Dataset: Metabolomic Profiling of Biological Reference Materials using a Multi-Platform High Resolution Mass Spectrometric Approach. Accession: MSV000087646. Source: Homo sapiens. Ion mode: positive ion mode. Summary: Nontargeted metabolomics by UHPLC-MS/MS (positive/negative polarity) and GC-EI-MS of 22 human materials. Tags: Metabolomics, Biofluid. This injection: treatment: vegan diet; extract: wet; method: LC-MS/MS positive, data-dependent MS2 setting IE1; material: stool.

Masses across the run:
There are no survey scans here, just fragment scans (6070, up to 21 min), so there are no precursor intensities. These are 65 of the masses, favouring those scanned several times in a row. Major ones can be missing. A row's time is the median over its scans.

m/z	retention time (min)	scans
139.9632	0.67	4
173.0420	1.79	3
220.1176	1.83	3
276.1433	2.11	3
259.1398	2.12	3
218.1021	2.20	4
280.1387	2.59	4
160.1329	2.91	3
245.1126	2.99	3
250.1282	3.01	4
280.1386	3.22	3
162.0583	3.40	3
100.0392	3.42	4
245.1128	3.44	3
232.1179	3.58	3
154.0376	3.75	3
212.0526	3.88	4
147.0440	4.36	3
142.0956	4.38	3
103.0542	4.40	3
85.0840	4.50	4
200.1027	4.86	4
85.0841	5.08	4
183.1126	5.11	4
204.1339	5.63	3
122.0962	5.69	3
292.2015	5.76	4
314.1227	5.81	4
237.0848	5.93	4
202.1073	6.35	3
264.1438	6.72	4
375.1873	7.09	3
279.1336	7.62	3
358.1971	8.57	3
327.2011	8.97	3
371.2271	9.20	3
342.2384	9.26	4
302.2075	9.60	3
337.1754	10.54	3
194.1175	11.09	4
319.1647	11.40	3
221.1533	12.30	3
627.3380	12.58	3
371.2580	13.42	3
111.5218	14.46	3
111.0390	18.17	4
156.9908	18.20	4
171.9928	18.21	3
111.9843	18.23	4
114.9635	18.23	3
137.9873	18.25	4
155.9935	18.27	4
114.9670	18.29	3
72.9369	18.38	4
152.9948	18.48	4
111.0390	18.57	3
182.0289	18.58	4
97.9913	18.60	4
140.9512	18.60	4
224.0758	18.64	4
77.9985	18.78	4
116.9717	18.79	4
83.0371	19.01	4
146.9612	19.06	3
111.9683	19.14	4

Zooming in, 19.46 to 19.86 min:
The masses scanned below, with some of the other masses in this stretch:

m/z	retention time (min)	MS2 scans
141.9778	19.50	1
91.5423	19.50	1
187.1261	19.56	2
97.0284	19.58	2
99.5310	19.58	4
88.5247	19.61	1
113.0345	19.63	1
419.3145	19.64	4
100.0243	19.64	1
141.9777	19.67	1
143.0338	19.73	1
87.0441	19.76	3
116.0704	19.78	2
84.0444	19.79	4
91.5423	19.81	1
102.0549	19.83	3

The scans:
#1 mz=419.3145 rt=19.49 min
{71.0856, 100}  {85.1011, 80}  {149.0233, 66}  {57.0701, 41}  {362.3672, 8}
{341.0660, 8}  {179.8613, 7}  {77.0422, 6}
C26H43O4+; most likely C26H42O4 as [M+H]+. No structure assigned. (p = 0.96). Likely class: Benzene and substituted derivatives.
Peak formulas, by exact mass:
  57.0701 C4H9+
  71.0856 C5H11+
  85.1011 C6H13+
  149.0233 C8H5O3+

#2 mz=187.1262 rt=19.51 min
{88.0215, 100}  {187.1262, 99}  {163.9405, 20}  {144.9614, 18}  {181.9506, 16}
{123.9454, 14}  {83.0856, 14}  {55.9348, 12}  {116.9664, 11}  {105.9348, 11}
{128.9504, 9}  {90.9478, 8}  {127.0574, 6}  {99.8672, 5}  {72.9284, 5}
Best ion formula, uncertain: C9H19N2S+. This spectrum alone may not be enough to confirm it. (p = 0.80).
Peak formulas, by exact mass:
  83.0856 C6H11+
  88.0215 C3H6NS+
  127.0574 C7H11S+
  187.1262 precursor
Possible structures for C9H18N2S [M+H]+ (probability):
  3-cyclohexyl-1,1-dimethylthiourea, CN(C)C(=S)NC1CCCCC1: 41%
  none of these: 59%

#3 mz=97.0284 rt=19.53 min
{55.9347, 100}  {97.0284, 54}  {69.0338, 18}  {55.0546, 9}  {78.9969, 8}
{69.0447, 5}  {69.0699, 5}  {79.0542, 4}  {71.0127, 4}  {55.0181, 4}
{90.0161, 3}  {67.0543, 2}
Best ion formula, uncertain: C5H5O2+. May be an in-source fragment.

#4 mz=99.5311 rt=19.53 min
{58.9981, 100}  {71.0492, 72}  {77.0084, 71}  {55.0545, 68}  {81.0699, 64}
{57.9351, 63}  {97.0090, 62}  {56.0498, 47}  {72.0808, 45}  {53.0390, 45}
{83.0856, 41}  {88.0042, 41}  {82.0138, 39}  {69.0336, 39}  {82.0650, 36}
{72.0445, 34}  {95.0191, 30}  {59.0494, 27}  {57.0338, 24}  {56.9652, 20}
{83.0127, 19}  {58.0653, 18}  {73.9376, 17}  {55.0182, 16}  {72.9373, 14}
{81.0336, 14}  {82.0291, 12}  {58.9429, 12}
No formula scored well. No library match.

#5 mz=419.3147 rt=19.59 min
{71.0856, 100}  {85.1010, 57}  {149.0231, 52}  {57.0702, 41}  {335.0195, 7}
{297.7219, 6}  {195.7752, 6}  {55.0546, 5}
C26H43O4+; most likely C26H42O4 as [M+H]+. No structure assigned. (p = 0.96). Likely class: Benzene and substituted derivatives.
Peak formulas, by exact mass:
  55.0546 C4H7+
  57.0702 C4H9+
  71.0856 C5H11+
  85.1010 C6H13+
  149.0231 C8H5O3+

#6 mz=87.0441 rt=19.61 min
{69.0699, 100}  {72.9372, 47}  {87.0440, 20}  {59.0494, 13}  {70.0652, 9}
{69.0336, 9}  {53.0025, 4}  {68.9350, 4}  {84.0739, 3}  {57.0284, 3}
The ion is C4H7O2+. May be an in-source fragment. Much of the strong signal is not assigned to this ion.

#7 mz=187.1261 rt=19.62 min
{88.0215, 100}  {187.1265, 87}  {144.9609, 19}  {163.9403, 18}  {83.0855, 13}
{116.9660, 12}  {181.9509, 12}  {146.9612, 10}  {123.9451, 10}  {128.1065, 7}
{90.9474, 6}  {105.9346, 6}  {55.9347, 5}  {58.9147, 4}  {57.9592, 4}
Best ion formula, uncertain: C9H19N2S+. This spectrum alone may not be enough to confirm it. (p = 0.80).
Peak formulas, by exact mass:
  83.0855 C6H11+
  88.0215 C3H6NS+
  187.1265 precursor
Possible structures for C9H18N2S [M+H]+ (probability):
  3-cyclohexyl-1,1-dimethylthiourea, CN(C)C(=S)NC1CCCCC1: 41%
  none of these: 59%

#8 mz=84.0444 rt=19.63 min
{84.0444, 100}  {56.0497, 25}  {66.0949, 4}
C4H6NO+; most likely C4H5NO as [M+H]+. No structure assigned. A better scan would help confirm this. (p = 0.84).
Peak formulas, by exact mass:
  56.0497 C3H6N+
  84.0444 precursor
Possible structures for C4H5NO [M+H]+ (probability):
  3-methylideneazetidin-2-one, C=C1CNC1=O: 7%
  allyl isocyanate, C=CCN=C=O: 4%
  3-ethenylaziridin-2-one, C=CC1NC1=O: 3%
  none of these: 86%

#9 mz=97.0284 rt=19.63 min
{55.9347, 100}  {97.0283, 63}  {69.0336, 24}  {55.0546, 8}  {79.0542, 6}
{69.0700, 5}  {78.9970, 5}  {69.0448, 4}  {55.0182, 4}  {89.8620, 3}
Best ion formula, uncertain: C5H5O2+. May be an in-source fragment.

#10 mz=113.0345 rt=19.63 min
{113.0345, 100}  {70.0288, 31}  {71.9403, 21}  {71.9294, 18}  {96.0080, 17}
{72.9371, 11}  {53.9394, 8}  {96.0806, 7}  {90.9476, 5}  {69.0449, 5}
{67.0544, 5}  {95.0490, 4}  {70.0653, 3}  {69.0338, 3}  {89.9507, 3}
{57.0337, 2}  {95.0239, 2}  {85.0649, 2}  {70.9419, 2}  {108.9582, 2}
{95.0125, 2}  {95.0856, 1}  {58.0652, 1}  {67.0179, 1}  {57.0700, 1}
C4H5N2O2+; most likely C4H4N2O2 as [M+H]+. No structure assigned.

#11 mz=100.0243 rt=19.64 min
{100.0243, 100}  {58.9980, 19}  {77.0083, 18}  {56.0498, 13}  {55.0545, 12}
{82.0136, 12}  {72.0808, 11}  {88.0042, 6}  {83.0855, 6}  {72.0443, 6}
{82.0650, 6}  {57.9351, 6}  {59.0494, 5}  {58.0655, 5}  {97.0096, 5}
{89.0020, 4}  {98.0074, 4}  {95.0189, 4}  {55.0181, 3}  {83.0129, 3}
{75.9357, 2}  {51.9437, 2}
Likely magnesium adduct ion: MgC2H6NO2+. (p = 0.58)

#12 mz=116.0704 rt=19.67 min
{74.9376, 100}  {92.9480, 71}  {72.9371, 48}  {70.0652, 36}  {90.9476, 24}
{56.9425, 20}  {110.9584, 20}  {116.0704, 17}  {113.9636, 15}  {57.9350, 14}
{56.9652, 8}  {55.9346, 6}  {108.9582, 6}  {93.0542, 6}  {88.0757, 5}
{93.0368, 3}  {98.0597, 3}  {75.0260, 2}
The ion is C5H10NO2+. Much of the strong signal is not assigned to this ion.

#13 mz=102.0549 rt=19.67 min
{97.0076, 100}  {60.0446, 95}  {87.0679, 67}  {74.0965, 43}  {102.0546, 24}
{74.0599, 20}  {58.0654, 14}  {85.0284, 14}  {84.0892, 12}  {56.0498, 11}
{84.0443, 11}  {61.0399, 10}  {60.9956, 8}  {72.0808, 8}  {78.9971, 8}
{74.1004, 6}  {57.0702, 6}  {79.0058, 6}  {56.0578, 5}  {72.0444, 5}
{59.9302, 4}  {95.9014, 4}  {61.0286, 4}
The ion is C4H8NO2+.

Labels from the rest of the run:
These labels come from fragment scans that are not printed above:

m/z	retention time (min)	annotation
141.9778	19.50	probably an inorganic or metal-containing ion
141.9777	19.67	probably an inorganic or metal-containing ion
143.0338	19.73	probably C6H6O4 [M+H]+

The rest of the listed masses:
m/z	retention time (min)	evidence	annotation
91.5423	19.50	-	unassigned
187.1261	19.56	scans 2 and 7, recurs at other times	tentatively C9H19N2S+ (perhaps background, or a peak's tail)
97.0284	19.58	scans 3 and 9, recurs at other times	tentatively C5H5O2+ (perhaps background, or a peak's tail)
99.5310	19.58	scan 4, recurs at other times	unassigned (perhaps background, or a peak's tail)
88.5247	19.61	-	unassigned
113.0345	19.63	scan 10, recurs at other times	probably C4H4N2O2 [M+H]+ (perhaps background, or a peak's tail)
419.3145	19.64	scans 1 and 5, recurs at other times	probably C26H42O4 [M+H]+ (perhaps background, or a peak's tail)
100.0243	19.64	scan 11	probably a magnesium adduct ion
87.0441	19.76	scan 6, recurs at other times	probably C4H7O2+ (the spectrum may be mixed) (perhaps background, or a peak's tail)
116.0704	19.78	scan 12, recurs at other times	probably C5H10NO2+ (the spectrum may be mixed) (perhaps background, or a peak's tail)
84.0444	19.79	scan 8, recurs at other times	probably C4H5NO [M+H]+ (perhaps background, or a peak's tail)
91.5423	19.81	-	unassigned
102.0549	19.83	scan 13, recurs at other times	probably C4H8NO2+ (perhaps background, or a peak's tail)